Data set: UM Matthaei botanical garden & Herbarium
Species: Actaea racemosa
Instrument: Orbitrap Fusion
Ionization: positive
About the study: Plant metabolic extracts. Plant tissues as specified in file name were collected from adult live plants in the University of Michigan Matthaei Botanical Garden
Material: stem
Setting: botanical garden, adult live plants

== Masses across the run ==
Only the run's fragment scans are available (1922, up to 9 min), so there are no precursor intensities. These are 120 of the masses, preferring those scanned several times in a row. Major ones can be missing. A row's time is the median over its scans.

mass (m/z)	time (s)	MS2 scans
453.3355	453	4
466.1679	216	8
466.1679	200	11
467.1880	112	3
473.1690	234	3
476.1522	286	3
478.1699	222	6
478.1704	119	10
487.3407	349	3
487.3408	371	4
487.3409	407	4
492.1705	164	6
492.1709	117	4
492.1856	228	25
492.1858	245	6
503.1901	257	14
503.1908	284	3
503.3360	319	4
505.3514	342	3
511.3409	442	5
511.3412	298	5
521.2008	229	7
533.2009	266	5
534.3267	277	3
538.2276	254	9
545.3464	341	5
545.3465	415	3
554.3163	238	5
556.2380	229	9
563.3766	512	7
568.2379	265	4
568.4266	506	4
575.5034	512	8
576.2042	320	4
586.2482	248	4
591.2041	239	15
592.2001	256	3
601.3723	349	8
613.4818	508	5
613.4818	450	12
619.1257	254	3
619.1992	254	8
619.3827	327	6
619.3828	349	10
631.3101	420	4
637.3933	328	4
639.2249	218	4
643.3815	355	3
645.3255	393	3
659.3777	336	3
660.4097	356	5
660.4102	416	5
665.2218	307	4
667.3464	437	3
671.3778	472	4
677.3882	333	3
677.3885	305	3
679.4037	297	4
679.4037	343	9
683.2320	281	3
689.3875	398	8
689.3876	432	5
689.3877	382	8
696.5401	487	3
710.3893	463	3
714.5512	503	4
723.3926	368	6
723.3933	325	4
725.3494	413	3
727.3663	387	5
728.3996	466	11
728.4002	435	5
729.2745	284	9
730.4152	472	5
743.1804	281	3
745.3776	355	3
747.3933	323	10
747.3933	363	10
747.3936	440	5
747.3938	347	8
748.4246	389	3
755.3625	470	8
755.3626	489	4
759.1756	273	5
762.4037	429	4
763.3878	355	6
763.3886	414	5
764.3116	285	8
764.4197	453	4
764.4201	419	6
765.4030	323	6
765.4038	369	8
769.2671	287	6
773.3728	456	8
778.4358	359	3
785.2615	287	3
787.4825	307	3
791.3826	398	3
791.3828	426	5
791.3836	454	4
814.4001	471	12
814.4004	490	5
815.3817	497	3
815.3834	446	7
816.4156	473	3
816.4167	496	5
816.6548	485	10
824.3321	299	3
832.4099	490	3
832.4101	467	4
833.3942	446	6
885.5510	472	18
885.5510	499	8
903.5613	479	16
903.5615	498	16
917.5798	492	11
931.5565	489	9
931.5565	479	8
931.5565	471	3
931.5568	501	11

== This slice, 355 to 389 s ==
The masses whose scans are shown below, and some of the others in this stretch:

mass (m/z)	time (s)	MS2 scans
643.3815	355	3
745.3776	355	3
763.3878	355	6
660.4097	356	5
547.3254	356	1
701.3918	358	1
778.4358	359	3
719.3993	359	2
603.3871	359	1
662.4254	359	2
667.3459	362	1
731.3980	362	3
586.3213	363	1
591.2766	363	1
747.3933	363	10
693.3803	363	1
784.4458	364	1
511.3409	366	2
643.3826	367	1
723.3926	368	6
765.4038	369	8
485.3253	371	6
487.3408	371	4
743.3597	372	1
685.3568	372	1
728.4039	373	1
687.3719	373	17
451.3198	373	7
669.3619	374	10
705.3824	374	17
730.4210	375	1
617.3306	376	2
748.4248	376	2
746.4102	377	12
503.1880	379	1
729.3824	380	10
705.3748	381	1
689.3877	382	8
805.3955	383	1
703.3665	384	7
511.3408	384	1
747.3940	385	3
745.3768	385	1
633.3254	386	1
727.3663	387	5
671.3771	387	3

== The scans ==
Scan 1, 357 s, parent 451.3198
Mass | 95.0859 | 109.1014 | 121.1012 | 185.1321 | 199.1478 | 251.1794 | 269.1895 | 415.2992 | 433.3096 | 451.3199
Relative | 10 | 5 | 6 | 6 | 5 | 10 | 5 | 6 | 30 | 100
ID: Assigned product ions: 433.3096 C30H41O2+, 251.1794 C19H23+, 95.0859 C7H11+. Composition C30H43O3+; not identified further. (p = 0.99)

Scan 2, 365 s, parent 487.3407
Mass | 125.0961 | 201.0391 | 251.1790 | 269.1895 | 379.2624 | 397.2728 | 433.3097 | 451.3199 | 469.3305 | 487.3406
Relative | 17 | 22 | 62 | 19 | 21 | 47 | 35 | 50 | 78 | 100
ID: Assigned product ions: 469.3305 C30H45O4+, 451.3199 C30H43O3+, 433.3097 C30H41O2+, 397.2728 C26H37O3+, 269.1895 C19H25O+, 251.1790 C19H23+. Composition C30H47O5+; not identified further. (p = 1.00) Class: Steroids and steroid derivatives.

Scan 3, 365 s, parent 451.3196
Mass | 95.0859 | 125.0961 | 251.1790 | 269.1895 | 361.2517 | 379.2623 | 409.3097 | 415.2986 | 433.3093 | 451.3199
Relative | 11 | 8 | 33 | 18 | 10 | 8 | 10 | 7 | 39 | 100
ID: Fragments: 433.3093 C30H41O2+, 409.3097 C28H41O2+, 361.2517 C26H33O+, 269.1895 C19H25O+, 251.1790 C19H23+, 95.0859 C7H11+. Composition C30H43O3+; not identified further. (p = 0.99)

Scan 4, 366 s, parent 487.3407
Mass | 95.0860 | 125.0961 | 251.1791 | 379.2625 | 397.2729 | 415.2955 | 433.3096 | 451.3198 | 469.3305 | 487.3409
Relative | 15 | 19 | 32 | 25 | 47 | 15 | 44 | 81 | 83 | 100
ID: Assigned product ions: 469.3305 C30H45O4+, 451.3198 C30H43O3+. Composition C30H47O5+; not identified further. (p = 1.00) Class: Steroids and steroid derivatives.

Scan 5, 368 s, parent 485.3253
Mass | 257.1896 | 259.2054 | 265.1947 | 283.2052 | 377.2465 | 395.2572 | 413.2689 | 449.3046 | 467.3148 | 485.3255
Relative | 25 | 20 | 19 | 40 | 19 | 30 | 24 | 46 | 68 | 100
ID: Fragments: 467.3148 C30H43O4+, 449.3046 C30H41O3+. Composition C30H45O5+; not identified further. (p = 1.00)

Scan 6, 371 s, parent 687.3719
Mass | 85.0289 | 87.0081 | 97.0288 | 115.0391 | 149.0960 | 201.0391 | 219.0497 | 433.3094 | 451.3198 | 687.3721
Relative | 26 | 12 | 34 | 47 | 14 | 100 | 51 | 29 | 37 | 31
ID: Fragments: 451.3198 C30H43O3+, 433.3094 C30H41O2+, 219.0497 C8H11O7+, 201.0391 C8H9O6+, 115.0391 C5H7O3+, 97.0288 C5H5O2+. Tentative composition C38H55O11+. (p = 0.76)

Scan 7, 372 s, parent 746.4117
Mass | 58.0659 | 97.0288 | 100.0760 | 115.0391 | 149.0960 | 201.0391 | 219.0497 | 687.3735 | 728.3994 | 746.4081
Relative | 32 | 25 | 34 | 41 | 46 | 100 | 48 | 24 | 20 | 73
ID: Losses from the precursor: H2O to 728.3994. Tentative composition C40H60NO12+. This ion alone may not settle the call. (p = 0.57)

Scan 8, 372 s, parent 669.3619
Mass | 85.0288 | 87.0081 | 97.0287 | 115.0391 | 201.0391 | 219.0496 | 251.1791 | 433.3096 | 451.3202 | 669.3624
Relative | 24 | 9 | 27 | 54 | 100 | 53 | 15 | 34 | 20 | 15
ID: Tentative composition C36H54NaO10+. This ion alone may not settle the call. (p = 0.80)

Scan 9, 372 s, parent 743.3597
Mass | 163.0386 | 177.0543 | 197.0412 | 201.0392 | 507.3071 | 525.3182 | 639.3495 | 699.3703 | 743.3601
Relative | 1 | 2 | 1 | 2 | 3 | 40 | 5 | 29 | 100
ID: Fragments: 699.3703 C37H56NaO11+, 639.3495 C35H52NaO9+, 525.3182 C30H46NaO6+, 507.3071 C30H44NaO5+, 177.0543 C10H9O3+. Ion C38H56NaO13+, likely [M+Na]+ of C38H56O13; structure open. (p = 0.91) Class: Steroids and steroid derivatives.

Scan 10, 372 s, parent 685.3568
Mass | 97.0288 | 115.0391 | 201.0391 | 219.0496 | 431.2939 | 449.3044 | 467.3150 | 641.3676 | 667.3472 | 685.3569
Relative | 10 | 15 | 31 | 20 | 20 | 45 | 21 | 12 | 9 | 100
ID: Losses from the precursor: H2O to 667.3472, CO2 to 641.3676. Candidate ion formulas, none certain: C38H53O11+, score 0.77. If right, neutral C38H52O11, [M+H]+. If C38H53O11+: assigned ions: 467.3150 C30H43O4+, 449.3044 C30H41O3+, 219.0496 C8H11O7+, 201.0391 C8H9O6+. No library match.

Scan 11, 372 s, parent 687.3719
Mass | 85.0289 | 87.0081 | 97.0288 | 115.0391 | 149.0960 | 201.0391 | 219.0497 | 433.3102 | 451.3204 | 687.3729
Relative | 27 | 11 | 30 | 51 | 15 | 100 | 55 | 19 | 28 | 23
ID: Fragments: 451.3204 C30H43O3+, 219.0497 C8H11O7+, 201.0391 C8H9O6+, 115.0391 C5H7O3+, 97.0288 C5H5O2+, 85.0289 C4H5O2+. Tentative composition C38H55O11+. (p = 0.76)

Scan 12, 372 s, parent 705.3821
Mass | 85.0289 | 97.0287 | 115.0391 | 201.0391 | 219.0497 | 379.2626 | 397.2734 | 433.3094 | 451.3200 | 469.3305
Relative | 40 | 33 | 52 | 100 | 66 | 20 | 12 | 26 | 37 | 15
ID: Fragments: 219.0497 C8H11O7+, 201.0391 C8H9O6+, 115.0391 C5H7O3+, 85.0289 C4H5O2+. Ion C38H57O12+, likely [M+H]+ of C38H56O12; structure open. (p = 0.72)

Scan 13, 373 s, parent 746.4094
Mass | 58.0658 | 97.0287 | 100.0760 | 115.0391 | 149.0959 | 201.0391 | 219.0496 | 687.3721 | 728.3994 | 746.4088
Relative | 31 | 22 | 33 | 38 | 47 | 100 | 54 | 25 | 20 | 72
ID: Losses from the precursor: H2O to 728.3994. Tentative composition C40H60NO12+. This ion alone may not settle the call. (p = 0.52)

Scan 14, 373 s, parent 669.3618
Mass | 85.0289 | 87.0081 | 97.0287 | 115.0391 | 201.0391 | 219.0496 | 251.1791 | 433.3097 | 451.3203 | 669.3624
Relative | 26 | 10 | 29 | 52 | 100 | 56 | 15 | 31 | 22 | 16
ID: Tentative composition C36H54NaO10+. This ion alone may not settle the call. (p = 0.72)

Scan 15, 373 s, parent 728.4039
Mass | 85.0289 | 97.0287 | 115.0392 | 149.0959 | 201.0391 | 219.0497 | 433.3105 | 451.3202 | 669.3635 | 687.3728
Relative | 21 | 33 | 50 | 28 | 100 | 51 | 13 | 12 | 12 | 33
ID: Fragments with one fitting formula: 115.0392 C5H7O3+, 97.0287 C5H5O2+, 85.0289 C4H5O2+. Candidate ion formulas, none certain: C40H58NO11+, score 0.11. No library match.

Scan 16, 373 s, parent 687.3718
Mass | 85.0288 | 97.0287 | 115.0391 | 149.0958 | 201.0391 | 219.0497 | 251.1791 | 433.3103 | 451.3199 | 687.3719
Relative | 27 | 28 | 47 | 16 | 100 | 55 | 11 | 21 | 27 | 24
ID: Fragment formulas: 451.3199 C30H43O3+, 219.0497 C8H11O7+, 201.0391 C8H9O6+, 115.0391 C5H7O3+, 97.0287 C5H5O2+, 85.0288 C4H5O2+. Tentative composition C38H55O11+. (p = 0.76)

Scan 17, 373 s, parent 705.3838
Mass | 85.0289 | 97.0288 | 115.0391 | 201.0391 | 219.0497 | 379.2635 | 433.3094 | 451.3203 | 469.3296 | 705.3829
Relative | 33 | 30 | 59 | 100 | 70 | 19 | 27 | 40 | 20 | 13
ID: Ion C38H57O12+, likely [M+H]+ of C38H56O12; structure open. (p = 0.72)

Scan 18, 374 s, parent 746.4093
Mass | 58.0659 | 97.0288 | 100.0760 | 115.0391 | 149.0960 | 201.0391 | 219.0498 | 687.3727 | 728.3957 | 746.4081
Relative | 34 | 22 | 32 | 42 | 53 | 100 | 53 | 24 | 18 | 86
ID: Tentative composition C38H61NNaO12+. This ion alone may not settle the call. (p = 0.50)

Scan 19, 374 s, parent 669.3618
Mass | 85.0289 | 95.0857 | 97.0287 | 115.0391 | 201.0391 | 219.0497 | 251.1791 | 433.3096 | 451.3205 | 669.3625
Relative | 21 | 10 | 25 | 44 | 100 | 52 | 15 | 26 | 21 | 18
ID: Tentative composition C36H54NaO10+. This ion alone may not settle the call. (p = 0.68)

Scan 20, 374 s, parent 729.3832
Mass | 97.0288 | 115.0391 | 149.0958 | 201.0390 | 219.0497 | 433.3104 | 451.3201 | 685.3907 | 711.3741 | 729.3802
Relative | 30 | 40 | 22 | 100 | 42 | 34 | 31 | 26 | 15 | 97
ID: Losses from the precursor: H2O to 711.3741. Ion C38H58NaO12+, likely [M+Na]+ of C38H58O12; structure open. A better scan would help confirm this. (p = 0.86)

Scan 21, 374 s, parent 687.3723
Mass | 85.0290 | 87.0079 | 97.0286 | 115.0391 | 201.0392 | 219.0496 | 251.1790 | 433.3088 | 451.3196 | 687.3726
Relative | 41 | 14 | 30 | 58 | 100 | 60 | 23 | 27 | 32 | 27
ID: Fragment formulas: 219.0496 C8H11O7+, 201.0392 C8H9O6+, 115.0391 C5H7O3+, 85.0290 C4H5O2+. Tentative composition C38H55O11+. (p = 0.76)

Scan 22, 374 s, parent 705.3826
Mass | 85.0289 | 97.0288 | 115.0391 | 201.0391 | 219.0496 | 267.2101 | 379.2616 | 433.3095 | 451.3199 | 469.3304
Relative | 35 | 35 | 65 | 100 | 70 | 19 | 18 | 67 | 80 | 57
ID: Fragments: 451.3199 C30H43O3+, 219.0496 C8H11O7+, 201.0391 C8H9O6+. Ion C38H57O12+, likely [M+H]+ of C38H56O12; structure open. (p = 0.72)

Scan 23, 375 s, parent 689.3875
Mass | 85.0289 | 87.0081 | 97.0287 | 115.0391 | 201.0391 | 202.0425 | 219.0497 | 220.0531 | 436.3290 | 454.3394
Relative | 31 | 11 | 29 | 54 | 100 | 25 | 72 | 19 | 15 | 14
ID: Assigned ions: 219.0497 C8H11O7+, 201.0391 C8H9O6+. Ion C38H57O11+, likely [M+H]+ of C38H56O11; structure open. (p = 0.77)

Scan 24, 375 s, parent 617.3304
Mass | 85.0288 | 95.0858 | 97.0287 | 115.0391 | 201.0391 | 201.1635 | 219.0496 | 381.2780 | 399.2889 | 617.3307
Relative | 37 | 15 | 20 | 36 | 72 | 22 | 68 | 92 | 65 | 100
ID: Fragments: 399.2889 C26H39O3+, 381.2780 C26H37O2+, 219.0496 C8H11O7+, 201.0391 C8H9O6+, 115.0391 C5H7O3+, 85.0288 C4H5O2+. Tentative composition C34H49O10+. (p = 0.67)

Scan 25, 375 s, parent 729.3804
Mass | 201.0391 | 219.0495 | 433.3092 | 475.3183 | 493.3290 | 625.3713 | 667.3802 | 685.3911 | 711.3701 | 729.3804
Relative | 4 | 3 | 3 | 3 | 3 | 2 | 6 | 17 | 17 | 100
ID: Losses from the precursor: H2O to 711.3701, CO2 to 685.3911. Fragments: 711.3701 C38H56NaO11+, 685.3911 C37H58NaO10+, 667.3802 C37H56NaO9+. Ion C38H58NaO12+, likely [M+Na]+ of C38H58O12; structure open. (p = 0.80).
Possible structures for C38H58O12 [M+Na]+ (probability):
- CC1C2OC(C)(C)C(O)C2(O)OC2CC3(C)C4CCC5C(C)(C)C(OC6OCC(O)C(O)C6OC(=O)CC(=O)O)CCC56CC46CCC3(C)C21 18%
- something else 82%

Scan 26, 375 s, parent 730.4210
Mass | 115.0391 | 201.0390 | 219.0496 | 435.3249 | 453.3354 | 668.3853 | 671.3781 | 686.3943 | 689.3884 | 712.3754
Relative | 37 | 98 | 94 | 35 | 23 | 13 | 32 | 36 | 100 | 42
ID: Fragments with one fitting formula: 115.0391 C5H7O3+. No formula scored well. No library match.

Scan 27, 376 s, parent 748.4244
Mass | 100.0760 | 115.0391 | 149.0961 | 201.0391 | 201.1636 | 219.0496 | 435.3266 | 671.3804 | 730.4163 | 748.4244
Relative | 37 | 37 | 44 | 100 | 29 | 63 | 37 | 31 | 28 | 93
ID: Losses from the precursor: H2O to 730.4163. Fragments with one fitting formula: 115.0391 C5H7O3+, 100.0760 C5H10NO+. Candidate ion formulas, none certain: C40H62NO12+, score 0.45; C38H63NNaO12+, score 0.15; C47H58NO7+, score 0.12. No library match.

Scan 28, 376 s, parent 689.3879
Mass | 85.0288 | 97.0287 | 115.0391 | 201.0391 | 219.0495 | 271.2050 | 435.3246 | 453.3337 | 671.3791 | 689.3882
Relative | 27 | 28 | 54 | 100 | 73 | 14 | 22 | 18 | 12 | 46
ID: Losses from the precursor: H2O to 671.3791. Assigned product ions: 219.0495 C8H11O7+, 201.0391 C8H9O6+. Tentative composition C38H57O11+. (p = 0.51)

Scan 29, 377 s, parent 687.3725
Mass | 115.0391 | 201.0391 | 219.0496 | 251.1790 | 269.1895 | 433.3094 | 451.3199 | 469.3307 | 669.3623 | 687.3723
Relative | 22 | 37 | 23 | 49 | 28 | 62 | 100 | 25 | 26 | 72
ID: Losses from the precursor: H2O to 669.3623. Fragment formulas: 451.3199 C30H43O3+, 433.3094 C30H41O2+, 251.1790 C19H23+. Tentative composition C38H55O11+. (p = 0.76)

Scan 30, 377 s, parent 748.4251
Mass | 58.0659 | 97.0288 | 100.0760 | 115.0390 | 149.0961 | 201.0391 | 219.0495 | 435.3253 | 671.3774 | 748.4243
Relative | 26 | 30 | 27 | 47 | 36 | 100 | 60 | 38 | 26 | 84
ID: Candidate ion formulas, none certain: C33H67NO15P+, score 0.51; C40H62NO12+, score 0.39. If C33H67NO15P+: fragment formulas: 219.0495 C8H11O7+, 201.0391 C8H9O6+. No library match.

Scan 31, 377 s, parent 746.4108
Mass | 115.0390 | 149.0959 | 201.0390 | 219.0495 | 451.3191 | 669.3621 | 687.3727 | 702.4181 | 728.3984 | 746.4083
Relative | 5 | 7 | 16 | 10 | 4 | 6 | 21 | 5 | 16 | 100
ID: Losses from the precursor: H2O to 728.3984. Tentative composition C40H60NO12+. This ion alone may not settle the call. (p = 0.70)

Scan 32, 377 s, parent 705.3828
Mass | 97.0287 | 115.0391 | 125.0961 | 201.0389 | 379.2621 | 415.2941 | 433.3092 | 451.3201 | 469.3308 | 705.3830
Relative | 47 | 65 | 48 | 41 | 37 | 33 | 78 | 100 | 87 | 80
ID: Fragment formulas: 469.3308 C30H45O4+, 451.3201 C30H43O3+, 433.3092 C30H41O2+, 115.0391 C5H7O3+. Tentative composition C38H57O12+. (p = 0.76)

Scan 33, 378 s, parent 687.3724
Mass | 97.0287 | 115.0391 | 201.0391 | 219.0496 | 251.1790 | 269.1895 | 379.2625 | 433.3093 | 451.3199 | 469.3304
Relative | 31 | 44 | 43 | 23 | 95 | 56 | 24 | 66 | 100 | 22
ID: Tentative composition C38H55O11+. This ion alone may not settle the call. (p = 0.71)

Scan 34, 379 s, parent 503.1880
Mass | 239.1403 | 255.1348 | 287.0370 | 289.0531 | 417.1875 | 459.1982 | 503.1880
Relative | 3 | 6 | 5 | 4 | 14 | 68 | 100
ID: Assigned product ions: 459.1982 C23H32NaO8+, 417.1875 C21H30NaO7+, 289.0531 C9H14NaO9+, 287.0370 C9H12NaO9+, 255.1348 C15H20NaO2+, 239.1403 C15H20NaO+. Ion C24H32NaO10+, likely [M+Na]+ of C24H32O10; structure open. (p = 0.95) Class: Prenol lipids.

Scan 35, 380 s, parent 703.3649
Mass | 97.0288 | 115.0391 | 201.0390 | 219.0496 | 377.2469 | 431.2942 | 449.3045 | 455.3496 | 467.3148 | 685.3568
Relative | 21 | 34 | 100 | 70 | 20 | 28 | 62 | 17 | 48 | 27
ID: Losses from the precursor: H2O to 685.3568. Tentative composition C36H56NaO12+. A better scan would help confirm this. (p = 0.70)

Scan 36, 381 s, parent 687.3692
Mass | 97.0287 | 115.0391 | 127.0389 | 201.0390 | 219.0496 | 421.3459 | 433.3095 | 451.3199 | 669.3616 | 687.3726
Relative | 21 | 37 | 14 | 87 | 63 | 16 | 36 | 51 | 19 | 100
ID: Losses from the precursor: H2O to 669.3616. Assigned ions: 451.3199 C30H43O3+, 433.3095 C30H41O2+, 219.0496 C8H11O7+, 201.0390 C8H9O6+, 115.0391 C5H7O3+, 97.0287 C5H5O2+. Tentative composition C38H55O11+. (p = 0.76)

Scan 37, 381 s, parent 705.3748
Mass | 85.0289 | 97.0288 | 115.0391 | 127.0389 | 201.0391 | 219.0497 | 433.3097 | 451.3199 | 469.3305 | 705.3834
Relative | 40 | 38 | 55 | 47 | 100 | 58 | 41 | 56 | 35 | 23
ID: Fragments with one fitting formula: 115.0391 C5H7O3+, 97.0288 C5H5O2+, 85.0289 C4H5O2+. Candidate ion formulas, none certain: C38H58O10P+, score 0.11. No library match.

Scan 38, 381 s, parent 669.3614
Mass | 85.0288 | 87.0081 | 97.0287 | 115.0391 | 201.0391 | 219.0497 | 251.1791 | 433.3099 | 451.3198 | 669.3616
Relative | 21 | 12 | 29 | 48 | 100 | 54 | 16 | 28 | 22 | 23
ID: Tentative composition C38H53O10+. This ion alone may not settle the call. (p = 0.68)

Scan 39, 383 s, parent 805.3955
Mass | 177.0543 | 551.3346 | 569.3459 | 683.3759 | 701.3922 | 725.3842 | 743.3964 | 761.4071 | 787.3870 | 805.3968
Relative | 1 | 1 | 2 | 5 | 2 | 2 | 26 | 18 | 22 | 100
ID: Losses from the precursor: H2O to 787.3870, CO2 to 761.4071. No formula scored well. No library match.

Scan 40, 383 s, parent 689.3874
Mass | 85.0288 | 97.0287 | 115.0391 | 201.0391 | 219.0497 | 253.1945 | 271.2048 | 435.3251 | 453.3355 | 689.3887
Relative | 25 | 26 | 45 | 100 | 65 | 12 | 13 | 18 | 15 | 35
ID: Assigned ions: 219.0497 C8H11O7+, 201.0391 C8H9O6+. Tentative composition C38H57O11+. (p = 0.51)

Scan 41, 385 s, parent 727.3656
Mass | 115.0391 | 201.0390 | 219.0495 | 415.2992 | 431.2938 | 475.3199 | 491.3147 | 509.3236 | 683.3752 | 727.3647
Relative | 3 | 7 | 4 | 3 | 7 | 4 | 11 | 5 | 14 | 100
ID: Losses from the precursor: CO2 to 683.3752. Tentative composition C38H56NaO12+. This ion alone may not settle the call. (p = 0.75)

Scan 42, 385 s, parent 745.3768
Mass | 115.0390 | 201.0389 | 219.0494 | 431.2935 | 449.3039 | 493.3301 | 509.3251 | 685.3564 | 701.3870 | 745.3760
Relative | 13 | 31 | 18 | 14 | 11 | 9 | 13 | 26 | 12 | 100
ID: Losses from the precursor: CO2 to 701.3870, C2H4O2 to 685.3564. Tentative composition C38H58NaO13+. This ion alone may not settle the call. (p = 0.76)

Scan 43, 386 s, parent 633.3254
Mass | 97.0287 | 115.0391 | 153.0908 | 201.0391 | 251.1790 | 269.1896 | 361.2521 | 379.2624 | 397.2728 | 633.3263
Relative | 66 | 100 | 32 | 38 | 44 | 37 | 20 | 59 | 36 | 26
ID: Fragments with one fitting formula: 115.0391 C5H7O3+, 97.0287 C5H5O2+. Candidate ion formulas, none certain: C34H49O11+, score 0.42. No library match.

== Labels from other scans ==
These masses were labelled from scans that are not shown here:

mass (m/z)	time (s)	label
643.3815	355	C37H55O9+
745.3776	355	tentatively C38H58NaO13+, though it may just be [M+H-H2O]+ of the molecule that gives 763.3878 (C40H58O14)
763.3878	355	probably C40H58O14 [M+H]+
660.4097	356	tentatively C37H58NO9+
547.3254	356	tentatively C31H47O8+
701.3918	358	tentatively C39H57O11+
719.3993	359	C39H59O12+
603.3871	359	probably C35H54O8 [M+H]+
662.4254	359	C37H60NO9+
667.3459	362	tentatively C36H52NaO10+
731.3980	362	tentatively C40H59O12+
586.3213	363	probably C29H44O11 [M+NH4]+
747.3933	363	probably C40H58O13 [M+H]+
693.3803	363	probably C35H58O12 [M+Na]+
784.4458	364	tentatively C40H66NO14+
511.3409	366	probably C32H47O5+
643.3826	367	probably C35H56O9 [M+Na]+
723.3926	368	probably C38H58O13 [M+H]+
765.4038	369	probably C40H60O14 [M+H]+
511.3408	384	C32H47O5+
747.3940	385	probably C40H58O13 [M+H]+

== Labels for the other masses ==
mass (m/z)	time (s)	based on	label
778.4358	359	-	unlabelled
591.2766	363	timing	probably [M+Na]+ of the molecule that gives 586.3213 (C29H44O11)
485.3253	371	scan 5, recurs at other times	C30H45O5+ (perhaps background, or a peak's tail)
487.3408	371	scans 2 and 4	C30H47O5+
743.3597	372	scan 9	probably C38H56O13 [M+Na]+
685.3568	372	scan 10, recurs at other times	unlabelled (perhaps background, or a peak's tail)
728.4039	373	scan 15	unlabelled
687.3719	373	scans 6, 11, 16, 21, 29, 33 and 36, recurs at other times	tentatively C38H55O11+ (perhaps background, or a peak's tail)
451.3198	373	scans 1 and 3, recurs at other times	C30H43O3+ (perhaps background, or a peak's tail)
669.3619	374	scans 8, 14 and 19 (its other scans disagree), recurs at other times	tentatively C36H54NaO10+ (perhaps background, or a peak's tail)
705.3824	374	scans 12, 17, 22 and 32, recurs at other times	probably C38H56O12 [M+H]+ (perhaps background, or a peak's tail)
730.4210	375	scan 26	unlabelled
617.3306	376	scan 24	tentatively C34H49O10+
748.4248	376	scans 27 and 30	unlabelled
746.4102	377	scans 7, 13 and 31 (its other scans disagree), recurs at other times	tentatively C40H60NO12+ (perhaps background, or a peak's tail)
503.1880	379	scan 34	probably C24H32O10 [M+Na]+
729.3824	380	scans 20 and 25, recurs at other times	probably C38H58O12 [M+Na]+ (perhaps background, or a peak's tail)
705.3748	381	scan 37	unlabelled
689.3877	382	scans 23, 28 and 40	probably C38H56O11 [M+H]+
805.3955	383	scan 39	unlabelled
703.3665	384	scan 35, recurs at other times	tentatively C36H56NaO12+ (perhaps background, or a peak's tail)
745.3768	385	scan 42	tentatively C38H58NaO13+
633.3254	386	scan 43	unlabelled
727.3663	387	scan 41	tentatively C38H56NaO12+
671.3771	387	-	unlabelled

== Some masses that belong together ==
- At 363 s, 2 masses probably come from one molecule, C29H44O11: 586.3213 [M+NH4]+ and 591.2766 [M+Na]+.